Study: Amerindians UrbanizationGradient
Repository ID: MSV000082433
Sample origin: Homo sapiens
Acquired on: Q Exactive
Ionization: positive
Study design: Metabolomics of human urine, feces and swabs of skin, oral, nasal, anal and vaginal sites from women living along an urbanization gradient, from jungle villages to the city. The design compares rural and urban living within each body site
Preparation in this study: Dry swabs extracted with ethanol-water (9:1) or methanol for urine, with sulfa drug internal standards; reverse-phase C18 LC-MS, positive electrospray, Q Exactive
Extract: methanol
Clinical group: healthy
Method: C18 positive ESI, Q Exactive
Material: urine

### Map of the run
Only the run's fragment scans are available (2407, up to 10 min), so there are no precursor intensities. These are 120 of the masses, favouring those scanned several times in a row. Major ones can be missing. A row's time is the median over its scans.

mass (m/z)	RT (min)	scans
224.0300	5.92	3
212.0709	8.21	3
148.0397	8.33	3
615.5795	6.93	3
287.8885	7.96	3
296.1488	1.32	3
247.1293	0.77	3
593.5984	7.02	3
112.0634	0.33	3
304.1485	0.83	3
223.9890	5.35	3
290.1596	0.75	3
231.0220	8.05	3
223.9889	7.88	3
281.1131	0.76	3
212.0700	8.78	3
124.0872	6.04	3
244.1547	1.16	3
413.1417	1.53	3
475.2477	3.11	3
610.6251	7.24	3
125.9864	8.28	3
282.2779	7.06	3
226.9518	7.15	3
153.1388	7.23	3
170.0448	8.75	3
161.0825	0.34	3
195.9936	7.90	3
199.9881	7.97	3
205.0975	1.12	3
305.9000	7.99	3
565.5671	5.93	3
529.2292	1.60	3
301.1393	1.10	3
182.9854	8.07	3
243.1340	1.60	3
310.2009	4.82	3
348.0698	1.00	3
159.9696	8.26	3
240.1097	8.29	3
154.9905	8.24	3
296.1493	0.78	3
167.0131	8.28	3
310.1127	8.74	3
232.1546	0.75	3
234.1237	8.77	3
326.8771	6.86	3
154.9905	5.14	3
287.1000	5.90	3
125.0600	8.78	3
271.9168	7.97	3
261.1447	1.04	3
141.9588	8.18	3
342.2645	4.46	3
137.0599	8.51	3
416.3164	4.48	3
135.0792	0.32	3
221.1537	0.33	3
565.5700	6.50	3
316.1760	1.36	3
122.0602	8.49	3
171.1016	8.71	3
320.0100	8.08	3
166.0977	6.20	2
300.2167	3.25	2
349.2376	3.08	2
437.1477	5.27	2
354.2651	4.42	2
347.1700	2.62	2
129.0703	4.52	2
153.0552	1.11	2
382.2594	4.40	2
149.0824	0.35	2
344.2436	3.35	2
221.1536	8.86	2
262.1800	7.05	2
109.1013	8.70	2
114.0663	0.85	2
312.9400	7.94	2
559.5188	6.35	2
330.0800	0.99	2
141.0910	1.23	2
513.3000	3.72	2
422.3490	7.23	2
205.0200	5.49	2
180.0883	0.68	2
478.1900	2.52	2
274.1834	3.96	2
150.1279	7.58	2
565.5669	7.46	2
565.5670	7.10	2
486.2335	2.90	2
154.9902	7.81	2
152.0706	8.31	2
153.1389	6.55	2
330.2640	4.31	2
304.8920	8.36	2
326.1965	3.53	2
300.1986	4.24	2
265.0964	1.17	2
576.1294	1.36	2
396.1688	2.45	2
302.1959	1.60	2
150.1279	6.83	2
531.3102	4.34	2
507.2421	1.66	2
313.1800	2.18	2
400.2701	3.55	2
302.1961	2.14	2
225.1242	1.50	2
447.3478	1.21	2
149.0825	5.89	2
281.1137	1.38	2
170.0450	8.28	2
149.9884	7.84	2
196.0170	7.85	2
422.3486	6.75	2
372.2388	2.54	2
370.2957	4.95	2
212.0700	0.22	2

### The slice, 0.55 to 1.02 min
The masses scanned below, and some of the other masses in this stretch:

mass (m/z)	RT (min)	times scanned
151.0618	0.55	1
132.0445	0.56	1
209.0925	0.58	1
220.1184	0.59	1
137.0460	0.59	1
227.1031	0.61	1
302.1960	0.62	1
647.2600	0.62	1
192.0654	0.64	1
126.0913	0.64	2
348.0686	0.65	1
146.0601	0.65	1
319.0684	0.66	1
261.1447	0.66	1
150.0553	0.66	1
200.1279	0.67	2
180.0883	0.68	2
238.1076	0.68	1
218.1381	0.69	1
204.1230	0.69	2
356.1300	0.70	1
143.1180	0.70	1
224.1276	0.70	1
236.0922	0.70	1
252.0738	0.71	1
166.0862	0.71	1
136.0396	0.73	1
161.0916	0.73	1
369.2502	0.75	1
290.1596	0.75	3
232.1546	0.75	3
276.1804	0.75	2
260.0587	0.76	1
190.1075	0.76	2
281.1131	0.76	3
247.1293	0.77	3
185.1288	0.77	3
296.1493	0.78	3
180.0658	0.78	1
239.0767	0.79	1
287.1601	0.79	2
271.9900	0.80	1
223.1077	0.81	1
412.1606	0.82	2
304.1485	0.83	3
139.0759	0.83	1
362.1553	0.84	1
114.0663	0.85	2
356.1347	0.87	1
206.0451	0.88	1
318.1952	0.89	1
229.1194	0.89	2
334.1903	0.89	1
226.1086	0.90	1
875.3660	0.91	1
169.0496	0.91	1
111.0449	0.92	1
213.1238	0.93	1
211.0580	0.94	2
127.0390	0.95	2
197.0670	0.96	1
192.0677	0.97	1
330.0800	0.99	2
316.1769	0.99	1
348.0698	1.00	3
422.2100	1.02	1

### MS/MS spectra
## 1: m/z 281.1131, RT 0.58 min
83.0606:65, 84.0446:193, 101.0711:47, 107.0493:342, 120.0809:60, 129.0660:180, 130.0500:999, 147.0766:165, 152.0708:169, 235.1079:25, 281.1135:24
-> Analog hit: Phenylacetylglutamine | NC(=O)CCC(NC(=O)Cc1ccccc1)C(=O)O | [M+H]+ | delta +15.9949 | +O. 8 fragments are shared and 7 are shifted. So [M+H]+ of C13H16N2O5. Most simply an extra oxygen (hydroxylated or oxidized form), position undetermined.
Assigned peaks: 83.0606 = C4H7N2+; 84.0446 = C4H6NO+; 101.0711 = C4H9N2O+; 107.0493 = C7H7O+; 129.0660 = C5H9N2O2+; 130.0500 = C5H8NO3+; 147.0766 = C5H11N2O3+; 152.0708 = C8H10NO2+; 235.1079 = C12H15N2O3+ (loss of CH2O2); 281.1135 = C13H17N2O5+ (precursor)

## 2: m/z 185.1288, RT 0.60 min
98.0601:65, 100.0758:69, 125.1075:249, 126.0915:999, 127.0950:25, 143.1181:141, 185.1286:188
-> Ion formula C9H17N2O2+; adduct and structure open. Class: Pyrrolidines.
Assigned peaks: 98.0601 = C5H8NO+ (loss of C4H9NO); 100.0758 = C5H10NO+ (loss of C4H7NO); 125.1075 = C7H13N2+ (loss of C2H4O2); 126.0915 = C7H12NO+ (loss of C2H5NO); 143.1181 = C7H15N2O+ (loss of C2H2O); 185.1286 = C9H17N2O2+ (precursor)

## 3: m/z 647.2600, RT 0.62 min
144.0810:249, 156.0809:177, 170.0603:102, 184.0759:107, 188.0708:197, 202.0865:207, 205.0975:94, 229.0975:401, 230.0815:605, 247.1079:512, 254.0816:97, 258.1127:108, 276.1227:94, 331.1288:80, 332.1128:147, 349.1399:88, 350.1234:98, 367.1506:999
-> Small ions: 156.0809 C11H10N+, 144.0810 C10H10N+. Tentative formulas, best first: C35H39N2O10+ 0.10.

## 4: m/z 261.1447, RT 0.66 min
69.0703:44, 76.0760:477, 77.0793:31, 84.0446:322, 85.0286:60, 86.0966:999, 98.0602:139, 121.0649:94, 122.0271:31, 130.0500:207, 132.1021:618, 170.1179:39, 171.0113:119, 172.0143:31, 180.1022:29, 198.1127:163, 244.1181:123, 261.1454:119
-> Level 3: C11H20N2O5 | [M+H]+ | gamma-Glutamylleucine or isomer | CC(C)CC(N=C(O)CCC(N)C(=O)O)C(=O)O. (Carboxylic acids and derivatives).
Assigned peaks: 84.0446 = C4H6NO+; 86.0966 = C5H12N+; 130.0500 = C5H8NO3+; 132.1021 = C6H14NO2+; 170.1179 = C9H16NO2+ (loss of C2H5NO3); 198.1127 = C10H16NO3+ (loss of CH5NO2); 244.1181 = C11H18NO5+ (loss of NH3); 261.1454 = C11H21N2O5+ (precursor)

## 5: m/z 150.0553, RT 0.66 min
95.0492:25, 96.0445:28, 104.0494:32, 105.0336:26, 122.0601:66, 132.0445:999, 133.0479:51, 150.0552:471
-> Level 3: related to the [M+H]+ ion of 4-Aminophenylacetic acid, Nc1ccc(CC(=O)O)cc1, with -H2 (-2.0157 Da). (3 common, 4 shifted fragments) Likely C8H7NO2, observed as [M+H]+. The link is tentative.
Assigned peaks: 95.0492 = C6H7O+ (loss of C2HNO); 96.0445 = C5H6NO+ (loss of C3H2O); 104.0494 = C7H6N+ (loss of CH2O2); 105.0336 = C7H5O+ (loss of CH3NO); 122.0601 = C7H8NO+ (loss of CO); 132.0445 = C8H6NO+ (loss of H2O); 150.0552 = C8H8NO2+ (precursor)

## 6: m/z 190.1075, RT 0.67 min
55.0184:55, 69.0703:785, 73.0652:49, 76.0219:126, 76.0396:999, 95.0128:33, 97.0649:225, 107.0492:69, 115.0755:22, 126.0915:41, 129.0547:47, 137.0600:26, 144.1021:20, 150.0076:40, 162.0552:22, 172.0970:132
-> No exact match. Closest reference: 3-hydroxynonanoyl glycine, CCCCCCC(O)CC(=O)NCC(=O)O ([M+H]+ 232.1543), shifted by -42.0470 (-C3H6). 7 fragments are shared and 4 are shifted. Formula C8H15NO4, [M+H]+. Treat the relationship as a lead only.
Assigned peaks: 55.0184 = C3H3O+; 69.0703 = C5H9+; 76.0396 = C2H6NO2+; 97.0649 = C6H9O+ (loss of C2H7NO3); 126.0915 = C7H12NO+ (loss of CH2O2 + H2O); 172.0970 = C8H14NO3+ (loss of H2O)

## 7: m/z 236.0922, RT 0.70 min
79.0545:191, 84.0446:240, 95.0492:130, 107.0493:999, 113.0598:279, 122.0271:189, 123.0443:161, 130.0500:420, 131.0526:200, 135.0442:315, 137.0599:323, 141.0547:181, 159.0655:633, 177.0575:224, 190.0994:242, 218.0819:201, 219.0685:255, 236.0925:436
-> Ion formula C12H14NO4+; adduct and structure open.
Assigned peaks: 79.0545 = C6H7+; 84.0446 = C4H6NO+; 95.0492 = C6H7O+; 107.0493 = C7H7O+; 113.0598 = C6H9O2+; 123.0443 = C7H7O2+; 130.0500 = C5H8NO3+; 135.0442 = C8H7O2+; 137.0599 = C8H9O2+ (loss of C4H5NO2); 141.0547 = C7H9O3+ (loss of C5H5NO); 159.0655 = C7H11O4+ (loss of C5H3N); 218.0819 = C12H12NO3+ (loss of H2O); 236.0925 = C12H14NO4+ (precursor)

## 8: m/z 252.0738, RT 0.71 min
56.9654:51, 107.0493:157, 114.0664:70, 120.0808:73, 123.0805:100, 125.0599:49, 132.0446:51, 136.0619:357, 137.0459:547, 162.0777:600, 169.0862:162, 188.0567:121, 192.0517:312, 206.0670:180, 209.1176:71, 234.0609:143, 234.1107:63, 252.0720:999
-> Likely formula C9H9N5O4 ([M+H]+, ion C9H10N5O4+). Class: Carboxylic acids and derivatives.
Assigned peaks: 136.0619 = C5H6N5+; 137.0459 = C5H5N4O+; 162.0777 = C7H8N5+ (loss of C2H2O4); 188.0567 = C8H6N5O+ (loss of CH2O2 + H2O); 192.0517 = C7H6N5O2+ (loss of C2H4O2); 206.0670 = C8H8N5O2+ (loss of CH2O2); 252.0720 = C9H10N5O4+ (precursor)
Candidates for C9H9N5O4 [M+H]+, with the chance of each: 2-(9H-purin-6-ylamino)butanedioic acid, O=C(O)CC(Nc1ncnc2[nH]cnc12)C(=O)O (0.45); O=C(O)CC(N=c1ncnc2[nH][nH]cc1-2)C(=O)O (in silico) (0.03); none of these (0.52)

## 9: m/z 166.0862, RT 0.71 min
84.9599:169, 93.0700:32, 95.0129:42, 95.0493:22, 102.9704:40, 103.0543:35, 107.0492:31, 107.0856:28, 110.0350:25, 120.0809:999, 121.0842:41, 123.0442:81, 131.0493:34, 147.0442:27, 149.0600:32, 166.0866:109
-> Formula C9H11NO2, ion [M+H]+. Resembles Phenylalanine (NC(Cc1ccccc1)C(=O)O) but not peak for peak; possibly an isomer. Compound class: Carboxylic acids and derivatives.
Assigned peaks: 93.0700 = C7H9+ (loss of C2H3NO2); 95.0493 = C6H7O+ (loss of C3H5NO); 103.0543 = C8H7+ (loss of CH5NO2); 107.0492 = C7H7O+ (loss of C2H5NO); 120.0809 = C8H10N+ (loss of CH2O2); 131.0493 = C9H7O+ (loss of H2O + NH3); 149.0600 = C9H9O2+ (loss of NH3); 166.0866 = C9H12NO2+ (precursor)

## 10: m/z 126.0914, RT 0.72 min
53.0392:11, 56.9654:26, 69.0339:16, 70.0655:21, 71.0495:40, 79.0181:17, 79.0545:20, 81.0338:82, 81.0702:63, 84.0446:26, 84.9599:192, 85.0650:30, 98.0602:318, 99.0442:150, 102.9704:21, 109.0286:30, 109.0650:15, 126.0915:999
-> Ion formula C7H12NO+; adduct and structure open. May be an in-source fragment.
Assigned peaks: 69.0339 = C4H5O+ (loss of C3H7N); 70.0655 = C4H8N+ (loss of C3H4O); 71.0495 = C4H7O+ (loss of C3H5N); 79.0545 = C6H7+ (loss of CH5NO); 81.0338 = C5H5O+ (loss of C2H7N); 81.0702 = C6H9+ (loss of CH3NO); 84.0446 = C4H6NO+ (loss of C3H6); 85.0650 = C5H9O+ (loss of C2H3N); 98.0602 = C5H8NO+ (loss of C2H4); 109.0650 = C7H9O+ (loss of NH3); 126.0915 = C7H12NO+ (precursor)

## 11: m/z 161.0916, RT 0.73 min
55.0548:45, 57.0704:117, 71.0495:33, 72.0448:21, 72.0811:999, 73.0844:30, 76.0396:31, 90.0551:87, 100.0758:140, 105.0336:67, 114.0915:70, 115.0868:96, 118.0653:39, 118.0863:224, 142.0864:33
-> Likely formula C6H12N2O3 ([M+H]+, ion C6H13N2O3+). Class: Carboxylic acids and derivatives.
Assigned peaks: 55.0548 = C4H7+; 57.0704 = C4H9+; 72.0811 = C4H10N+ (loss of C2H3NO3); 90.0551 = C3H8NO2+ (loss of C3H5NO); 100.0758 = C5H10NO+ (loss of CH3NO2); 115.0868 = C5H11N2O+ (loss of CH2O2); 118.0863 = C5H12NO2+ (loss of HNCO)
Candidates for C6H12N2O3 [M+H]+, with the chance of each: N-carbamoyl-valine, CC(C)C(NC(N)=O)C(=O)O (0.19); none of these (0.81)

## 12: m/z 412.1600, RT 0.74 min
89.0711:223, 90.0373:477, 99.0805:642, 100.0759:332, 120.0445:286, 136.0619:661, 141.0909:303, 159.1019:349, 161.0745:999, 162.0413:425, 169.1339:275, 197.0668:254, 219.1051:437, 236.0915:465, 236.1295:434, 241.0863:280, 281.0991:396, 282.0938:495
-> Small ions: 169.1339 C9H17N2O+, 162.0413 C6H4N5O+, 159.1019 C8H15O3+, 100.0759 C5H10NO+, 89.0711 C3H9N2O+.

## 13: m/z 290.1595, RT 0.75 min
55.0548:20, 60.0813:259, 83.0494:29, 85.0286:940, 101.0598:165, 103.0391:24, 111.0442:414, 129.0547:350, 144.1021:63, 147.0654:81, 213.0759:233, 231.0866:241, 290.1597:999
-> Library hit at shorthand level: CAR 6:1;O2 | C13H23NO6 | [M+H]+. (acylcarnitine).
Assigned peaks: 55.0548 = C4H7+; 60.0813 = C3H10N+; 83.0494 = C5H7O+; 85.0286 = C4H5O2+; 101.0598 = C5H9O2+; 103.0391 = C4H7O3+; 111.0442 = C6H7O2+; 129.0547 = C6H9O3+; 144.1021 = C7H14NO2+; 213.0759 = C10H13O5+; 231.0866 = C10H15O6+ (loss of C3H9N); 290.1597 = C13H24NO6+ (precursor)

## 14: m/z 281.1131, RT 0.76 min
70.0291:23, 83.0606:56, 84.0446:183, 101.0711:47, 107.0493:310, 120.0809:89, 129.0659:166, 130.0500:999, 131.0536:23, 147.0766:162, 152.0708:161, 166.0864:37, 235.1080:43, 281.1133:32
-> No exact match. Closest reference: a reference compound, NC(=O)CCC(NC(=O)CCc1ccccc1)C(=O)O ([M+H]+ 279.1339), shifted by +1.9793 (+O -CH2). 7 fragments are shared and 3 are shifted. Ion C13H17N2O5+, neutral C13H16N2O5.
Assigned peaks: 83.0606 = C4H7N2+; 84.0446 = C4H6NO+; 101.0711 = C4H9N2O+; 107.0493 = C7H7O+; 129.0659 = C5H9N2O2+; 130.0500 = C5H8NO3+; 147.0766 = C5H11N2O3+; 152.0708 = C8H10NO2+; 281.1133 = C13H17N2O5+ (precursor)

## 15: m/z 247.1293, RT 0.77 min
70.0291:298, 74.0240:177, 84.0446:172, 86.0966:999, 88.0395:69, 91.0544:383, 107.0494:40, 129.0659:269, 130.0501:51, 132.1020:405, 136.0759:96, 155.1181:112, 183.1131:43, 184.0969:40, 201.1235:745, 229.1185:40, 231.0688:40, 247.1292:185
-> Likely formula C10H18N2O5 ([M+H]+, ion C10H19N2O5+).
Assigned peaks: 70.0291 = C3H4NO+; 74.0240 = C2H4NO2+; 84.0446 = C4H6NO+; 86.0966 = C5H12N+; 88.0395 = C3H6NO2+; 91.0544 = C7H7+; 129.0659 = C5H9N2O2+; 130.0501 = C5H8NO3+; 132.1020 = C6H14NO2+; 136.0759 = C8H10NO+; 155.1181 = C8H15N2O+ (loss of C2H4O4); 183.1131 = C9H15N2O2+ (loss of CH2O2 + H2O); 201.1235 = C9H17N2O3+ (loss of CH2O2); 229.1185 = C10H17N2O4+ (loss of H2O); 247.1292 = C10H19N2O5+ (precursor)
Candidates for C10H18N2O5 [M+H]+, with the chance of each: Asp-Ile, CCC(C)C(NC(=O)C(N)CC(=O)O)C(=O)O (0.07); beta-Asp-Ile, CCC(C)C(NC(=O)CC(N)C(=O)O)C(=O)O (0.03); beta-Aspartylleucine, CC(C)CC(NC(=O)CC(N)C(=O)O)C(=O)O (0.03); none of these (0.87)

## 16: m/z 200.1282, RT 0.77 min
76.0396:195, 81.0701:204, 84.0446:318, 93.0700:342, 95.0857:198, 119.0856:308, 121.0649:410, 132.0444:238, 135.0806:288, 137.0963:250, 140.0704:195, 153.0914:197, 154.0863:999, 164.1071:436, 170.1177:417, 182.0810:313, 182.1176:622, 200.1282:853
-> Ion formula C10H18NO3+; adduct and structure open.
Assigned peaks: 76.0396 = C2H6NO2+; 81.0701 = C6H9+; 84.0446 = C4H6NO+; 93.0700 = C7H9+; 95.0857 = C7H11+; 119.0856 = C9H11+; 121.0649 = C8H9O+; 135.0806 = C9H11O+; 137.0963 = C9H13O+ (loss of CH5NO2); 140.0704 = C7H10NO2+ (loss of C3H8O); 153.0914 = C9H13O2+ (loss of CH5NO); 154.0863 = C8H12NO2+ (loss of C2H6O); 164.1071 = C10H14NO+ (loss of 2 H2O); 170.1177 = C9H16NO2+ (loss of CH2O); 182.1176 = C10H16NO2+ (loss of H2O); 200.1282 = C10H18NO3+ (precursor)

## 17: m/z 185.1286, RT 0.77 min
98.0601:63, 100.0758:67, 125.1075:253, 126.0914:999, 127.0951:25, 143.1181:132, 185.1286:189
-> Ion formula C9H17N2O2+; adduct and structure open. Class: Pyrrolidines.
Assigned peaks: 98.0601 = C5H8NO+ (loss of C4H9NO); 100.0758 = C5H10NO+ (loss of C4H7NO); 125.1075 = C7H13N2+ (loss of C2H4O2); 126.0914 = C7H12NO+ (loss of C2H5NO); 143.1181 = C7H15N2O+ (loss of C2H2O); 185.1286 = C9H17N2O2+ (precursor)

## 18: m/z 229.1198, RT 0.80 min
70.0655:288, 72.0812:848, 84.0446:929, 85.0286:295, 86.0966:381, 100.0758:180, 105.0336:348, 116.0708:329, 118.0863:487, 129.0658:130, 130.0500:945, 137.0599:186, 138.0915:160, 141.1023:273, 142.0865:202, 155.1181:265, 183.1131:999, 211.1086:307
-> Ion formula C10H17N2O4+; adduct and structure open. Class: Carboxylic acids and derivatives.
Assigned peaks: 70.0655 = C4H8N+; 72.0812 = C4H10N+; 84.0446 = C4H6NO+; 85.0286 = C4H5O2+; 86.0966 = C5H12N+; 100.0758 = C5H10NO+; 105.0336 = C7H5O+; 116.0708 = C5H10NO2+; 118.0863 = C5H12NO2+; 129.0658 = C5H9N2O2+; 130.0500 = C5H8NO3+ (loss of C5H9NO); 137.0599 = C8H9O2+ (loss of C2H8N2O2); 138.0915 = C8H12NO+ (loss of C2H5NO3); 141.1023 = C7H13N2O+ (loss of C3H4O3); 142.0865 = C7H12NO2+ (loss of C3H5NO2); 155.1181 = C8H15N2O+ (loss of C2H2O3); 183.1131 = C9H15N2O2+ (loss of CH2O2); 211.1086 = C10H15N2O3+ (loss of H2O)
Candidates for C10H16N2O4 [M+H]+, with the chance of each: Pyroglutamylvaline, CC(C)C(NC(=O)C1CCC(=O)N1)C(=O)O (0.29); 3-(3,6-dioxo-5-propan-2-ylpiperazin-2-yl)propanoic acid, CC(C)C1NC(=O)C(CCC(=O)O)NC1=O (0.07); none of these (0.64)

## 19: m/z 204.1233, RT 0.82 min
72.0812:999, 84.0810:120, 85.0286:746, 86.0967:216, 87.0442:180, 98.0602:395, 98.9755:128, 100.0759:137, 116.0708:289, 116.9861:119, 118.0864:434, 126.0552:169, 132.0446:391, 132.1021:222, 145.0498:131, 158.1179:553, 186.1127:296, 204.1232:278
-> Ion formula C9H18NO4+; adduct and structure open. Class: Carboxylic acids and derivatives.
Assigned peaks: 72.0812 = C4H10N+; 84.0810 = C5H10N+; 85.0286 = C4H5O2+; 86.0967 = C5H12N+; 87.0442 = C4H7O2+; 98.0602 = C5H8NO+; 100.0759 = C5H10NO+; 116.0708 = C5H10NO2+ (loss of C4H8O2); 118.0864 = C5H12NO2+ (loss of C4H6O2); 126.0552 = C6H8NO2+; 132.1021 = C6H14NO2+ (loss of C3H4O2); 145.0498 = C6H9O4+ (loss of C3H9N); 158.1179 = C8H16NO2+ (loss of CH2O2); 186.1127 = C9H16NO3+ (loss of H2O); 204.1232 = C9H18NO4+ (precursor)

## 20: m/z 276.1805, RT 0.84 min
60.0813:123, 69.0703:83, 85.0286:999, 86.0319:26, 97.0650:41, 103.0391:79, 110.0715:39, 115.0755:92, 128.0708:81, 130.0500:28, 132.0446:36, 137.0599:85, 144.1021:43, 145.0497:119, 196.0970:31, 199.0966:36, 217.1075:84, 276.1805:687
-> [M+H]+ of CAR 6:0;O, C13H25NO5 (rule-based lipid annotation).
Assigned peaks: 60.0813 = C3H10N+; 69.0703 = C5H9+; 85.0286 = C4H5O2+; 97.0650 = C6H9O+; 103.0391 = C4H7O3+; 115.0755 = C6H11O2+; 128.0708 = C6H10NO2+; 137.0599 = C8H9O2+; 144.1021 = C7H14NO2+; 145.0497 = C6H9O4+; 217.1075 = C10H17O5+ (loss of C3H9N); 276.1805 = C13H26NO5+ (precursor)

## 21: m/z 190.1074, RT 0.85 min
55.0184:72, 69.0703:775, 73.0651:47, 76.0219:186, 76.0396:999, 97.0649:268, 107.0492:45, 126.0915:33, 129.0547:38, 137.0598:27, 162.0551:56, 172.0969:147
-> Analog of 3-hydroxynonanoyl glycine (CCCCCCC(O)CC(=O)NCC(=O)O); mass difference -42.0470, -C3H6. 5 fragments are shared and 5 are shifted. That gives C8H15NO4 ([M+H]+). The scaffold is a hypothesis.
Assigned peaks: 55.0184 = C3H3O+; 69.0703 = C5H9+; 76.0396 = C2H6NO2+; 97.0649 = C6H9O+ (loss of C2H7NO3); 126.0915 = C7H12NO+ (loss of CH2O2 + H2O); 172.0969 = C8H14NO3+ (loss of H2O)

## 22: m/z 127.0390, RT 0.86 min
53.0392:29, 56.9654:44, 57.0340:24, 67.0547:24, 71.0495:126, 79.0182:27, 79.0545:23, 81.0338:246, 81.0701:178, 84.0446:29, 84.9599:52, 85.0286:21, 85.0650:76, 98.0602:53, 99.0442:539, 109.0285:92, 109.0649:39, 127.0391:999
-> Ion formula C6H7O3+; adduct and structure open.
Assigned peaks: 53.0392 = C4H5+ (loss of C2H2O3); 57.0340 = C3H5O+ (loss of C3H2O2); 71.0495 = C4H7O+ (loss of C2O2); 79.0182 = C5H3O+ (loss of CH4O2); 81.0338 = C5H5O+ (loss of CH2O2); 99.0442 = C5H7O2+ (loss of CO); 109.0285 = C6H5O2+ (loss of H2O); 127.0391 = C6H7O3+ (precursor)

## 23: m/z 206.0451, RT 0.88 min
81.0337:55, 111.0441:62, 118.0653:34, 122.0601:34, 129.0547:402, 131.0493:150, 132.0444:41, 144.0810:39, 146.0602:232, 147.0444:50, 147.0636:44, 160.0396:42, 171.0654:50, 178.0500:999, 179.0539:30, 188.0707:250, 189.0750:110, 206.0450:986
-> Ion formula C10H8NO4+; adduct and structure open.
Assigned peaks: 81.0337 = C5H5O+; 131.0493 = C9H7O+ (loss of CHNO3); 132.0444 = C8H6NO+ (loss of C2H2O3); 147.0444 = C9H7O2+ (loss of CHNO2); 160.0396 = C9H6NO2+ (loss of CH2O2); 178.0500 = C9H8NO3+ (loss of CO); 206.0450 = C10H8NO4+ (precursor)

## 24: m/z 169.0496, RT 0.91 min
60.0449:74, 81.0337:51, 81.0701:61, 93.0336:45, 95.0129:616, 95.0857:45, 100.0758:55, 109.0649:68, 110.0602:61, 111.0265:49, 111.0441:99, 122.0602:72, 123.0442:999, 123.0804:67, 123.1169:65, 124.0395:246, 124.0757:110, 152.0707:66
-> Ion formula C8H9O4+; adduct and structure open.
Assigned peaks: 81.0337 = C5H5O+ (loss of C3H4O3); 81.0701 = C6H9+ (loss of C2O4); 93.0336 = C6H5O+ (loss of C2H4O3); 95.0129 = C5H3O2+ (loss of C3H6O2); 111.0441 = C6H7O2+ (loss of C2H2O2); 123.0442 = C7H7O2+ (loss of CH2O2)

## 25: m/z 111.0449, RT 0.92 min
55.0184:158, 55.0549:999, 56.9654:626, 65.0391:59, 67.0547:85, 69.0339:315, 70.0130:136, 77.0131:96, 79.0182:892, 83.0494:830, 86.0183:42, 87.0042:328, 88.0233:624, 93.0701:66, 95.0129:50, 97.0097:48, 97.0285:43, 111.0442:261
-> Ion formula C6H7O2+; adduct and structure open.
Assigned peaks: 55.0184 = C3H3O+ (loss of C3H4O); 55.0549 = C4H7+ (loss of C2O2); 65.0391 = C5H5+ (loss of CH2O2); 67.0547 = C5H7+ (loss of CO2); 69.0339 = C4H5O+ (loss of C2H2O); 79.0182 = C5H3O+ (loss of CH4O); 83.0494 = C5H7O+ (loss of CO); 95.0129 = C5H3O2+ (loss of CH4); 97.0285 = C5H5O2+ (loss of CH2); 111.0442 = C6H7O2+ (precursor)

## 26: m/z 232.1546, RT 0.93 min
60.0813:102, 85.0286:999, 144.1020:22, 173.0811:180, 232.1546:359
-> CAR 4:0, C11H21NO4, [M+H]+; acylcarnitine by its class-specific fragments.
Assigned peaks: 60.0813 = C3H10N+; 85.0286 = C4H5O2+; 173.0811 = C8H13O4+ (loss of C3H9N); 232.1546 = C11H22NO4+ (precursor)

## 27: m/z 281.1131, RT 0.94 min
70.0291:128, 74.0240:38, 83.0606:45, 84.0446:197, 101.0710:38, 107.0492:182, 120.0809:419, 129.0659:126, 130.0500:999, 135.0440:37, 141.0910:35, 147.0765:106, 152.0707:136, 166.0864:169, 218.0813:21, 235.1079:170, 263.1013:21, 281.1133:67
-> Level 3: related to FA 9:4 amide of glutamine, with +O -CH2 (+1.9793 Da). 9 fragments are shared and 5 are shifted. Formula C13H16N2O5, [M+H]+. The formula is firmer than the structure.
Assigned peaks: 83.0606 = C4H7N2+; 84.0446 = C4H6NO+; 101.0710 = C4H9N2O+; 107.0492 = C7H7O+; 120.0809 = C8H10N+; 129.0659 = C5H9N2O2+; 130.0500 = C5H8NO3+; 135.0440 = C8H7O2+; 147.0765 = C5H11N2O3+; 152.0707 = C8H10NO2+; 235.1079 = C12H15N2O3+ (loss of CH2O2); 281.1133 = C13H17N2O5+ (precursor)

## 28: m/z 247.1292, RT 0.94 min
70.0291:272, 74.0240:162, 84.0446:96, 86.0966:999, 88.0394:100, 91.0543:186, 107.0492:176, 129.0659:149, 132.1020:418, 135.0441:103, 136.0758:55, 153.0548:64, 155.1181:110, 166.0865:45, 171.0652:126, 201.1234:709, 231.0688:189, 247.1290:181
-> Ion formula C10H19N2O5+; adduct and structure open.
Assigned peaks: 70.0291 = C3H4NO+; 74.0240 = C2H4NO2+; 84.0446 = C4H6NO+; 86.0966 = C5H12N+; 88.0394 = C3H6NO2+; 91.0543 = C7H7+; 107.0492 = C7H7O+; 129.0659 = C5H9N2O2+; 132.1020 = C6H14NO2+; 135.0441 = C8H7O2+; 136.0758 = C8H10NO+; 153.0548 = C8H9O3+; 155.1181 = C8H15N2O+ (loss of C2H4O4); 166.0865 = C9H12NO2+; 171.0652 = C8H11O4+ (loss of C2H8N2O); 201.1234 = C9H17N2O3+ (loss of CH2O2); 247.1290 = C10H19N2O5+ (precursor)

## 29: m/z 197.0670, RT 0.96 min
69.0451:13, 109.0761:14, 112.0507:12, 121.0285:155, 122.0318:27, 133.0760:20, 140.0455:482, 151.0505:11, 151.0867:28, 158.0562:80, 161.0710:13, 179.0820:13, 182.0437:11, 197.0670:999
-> Ion formula C7H9N4O3+; adduct and structure open. Class: Imidazopyrimidines.
Assigned peaks: 140.0455 = C5H6N3O2+ (loss of C2H3NO); 158.0562 = C5H8N3O3+ (loss of C2HN); 197.0670 = C7H9N4O3+ (precursor)

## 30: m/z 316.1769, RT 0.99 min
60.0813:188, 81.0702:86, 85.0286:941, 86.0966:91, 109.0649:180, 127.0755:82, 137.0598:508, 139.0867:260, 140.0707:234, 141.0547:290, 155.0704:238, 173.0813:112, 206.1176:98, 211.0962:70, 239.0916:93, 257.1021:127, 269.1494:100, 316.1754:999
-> acylcarnitine; CAR 8:2;O2; C15H25NO6; [M+H]+.
Assigned peaks: 60.0813 = C3H10N+; 81.0702 = C6H9+; 85.0286 = C4H5O2+; 86.0966 = C5H12N+; 109.0649 = C7H9O+; 127.0755 = C7H11O2+; 137.0598 = C8H9O2+; 140.0707 = C7H10NO2+; 141.0547 = C7H9O3+; 155.0704 = C8H11O3+; 173.0813 = C8H13O4+; 206.1176 = C12H16NO2+; 211.0962 = C11H15O4+; 239.0916 = C12H15O5+; 257.1021 = C12H17O6+ (loss of C3H9N); 316.1754 = C15H26NO6+ (precursor)

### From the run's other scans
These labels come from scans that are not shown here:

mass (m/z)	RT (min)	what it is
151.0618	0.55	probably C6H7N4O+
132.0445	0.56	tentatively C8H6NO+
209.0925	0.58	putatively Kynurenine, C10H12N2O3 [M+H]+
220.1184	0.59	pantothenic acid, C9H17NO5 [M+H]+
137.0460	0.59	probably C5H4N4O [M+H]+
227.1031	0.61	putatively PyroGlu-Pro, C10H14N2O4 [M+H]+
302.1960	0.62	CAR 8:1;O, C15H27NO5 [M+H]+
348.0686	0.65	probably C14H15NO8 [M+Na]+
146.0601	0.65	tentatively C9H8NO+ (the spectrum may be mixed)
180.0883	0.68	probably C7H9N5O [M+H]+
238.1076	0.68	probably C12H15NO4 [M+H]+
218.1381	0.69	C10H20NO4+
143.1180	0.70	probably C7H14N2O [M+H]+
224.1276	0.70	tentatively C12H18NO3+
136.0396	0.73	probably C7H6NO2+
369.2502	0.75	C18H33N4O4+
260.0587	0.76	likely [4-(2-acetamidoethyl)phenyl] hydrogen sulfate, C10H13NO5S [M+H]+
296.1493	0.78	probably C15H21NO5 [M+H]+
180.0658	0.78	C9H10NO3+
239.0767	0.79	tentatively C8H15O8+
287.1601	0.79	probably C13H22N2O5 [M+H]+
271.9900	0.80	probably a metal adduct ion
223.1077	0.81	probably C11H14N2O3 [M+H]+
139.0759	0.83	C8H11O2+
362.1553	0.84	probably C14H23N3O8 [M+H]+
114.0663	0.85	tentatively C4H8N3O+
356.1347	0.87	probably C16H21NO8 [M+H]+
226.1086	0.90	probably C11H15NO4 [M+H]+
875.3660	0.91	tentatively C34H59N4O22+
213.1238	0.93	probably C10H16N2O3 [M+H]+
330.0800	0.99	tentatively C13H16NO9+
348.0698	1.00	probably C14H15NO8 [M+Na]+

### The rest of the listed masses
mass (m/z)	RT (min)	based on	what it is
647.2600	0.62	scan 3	unknown
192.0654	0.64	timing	probably [M+H-NH3]+ of the molecule that gives 209.0925 (putatively Kynurenine)
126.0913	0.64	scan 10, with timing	probably [M+H-NH3]+ of the molecule that gives 143.1180 (C7H14N2O)
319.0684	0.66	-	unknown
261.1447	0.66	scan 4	tentatively gamma-Glutamylleucine or an isomer, C11H20N2O5 [M+H]+
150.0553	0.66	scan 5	probably C8H7NO2 [M+H]+
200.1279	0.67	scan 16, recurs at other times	C10H18NO3+ (perhaps background, or a peak's tail)
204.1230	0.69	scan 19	C9H18NO4+
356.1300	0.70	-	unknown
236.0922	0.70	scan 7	C12H14NO4+
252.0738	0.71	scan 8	probably C9H9N5O4 [M+H]+
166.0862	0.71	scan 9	tentatively Phenylalanine or an isomer, C9H11NO2 [M+H]+
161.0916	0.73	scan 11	probably C6H12N2O3 [M+H]+
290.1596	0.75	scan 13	putatively CAR 6:1;O2, C13H23NO6 [M+H]+
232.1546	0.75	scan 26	CAR 4:0, C11H21NO4 [M+H]+
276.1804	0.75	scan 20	CAR 6:0;O, C13H25NO5 [M+H]+
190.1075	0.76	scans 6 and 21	probably C8H15NO4 [M+H]+
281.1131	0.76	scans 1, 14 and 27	probably C13H16N2O5 [M+H]+
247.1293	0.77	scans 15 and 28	probably C10H18N2O5 [M+H]+
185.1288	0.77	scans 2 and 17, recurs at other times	C9H17N2O2+ (perhaps background, or a peak's tail)
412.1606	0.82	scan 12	unknown
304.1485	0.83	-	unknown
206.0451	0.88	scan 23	C10H8NO4+
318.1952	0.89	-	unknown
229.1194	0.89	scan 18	C10H17N2O4+
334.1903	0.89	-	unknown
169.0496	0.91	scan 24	C8H9O4+
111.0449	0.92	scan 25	C6H7O2+
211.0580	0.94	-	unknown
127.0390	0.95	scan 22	C6H7O3+
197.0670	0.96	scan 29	C7H9N4O3+
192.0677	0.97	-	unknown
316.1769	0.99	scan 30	CAR 8:2;O2, C15H25NO6 [M+H]+
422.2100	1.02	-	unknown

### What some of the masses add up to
- At 0.58 min, 2 masses probably come from one molecule, putatively Kynurenine (C10H12N2O3): 209.0925 [M+H]+ and 192.0654 [M+H-NH3]+.
- At 0.70 min, 2 masses probably come from one molecule, C7H14N2O: 143.1180 [M+H]+ and 126.0913 [M+H-NH3]+.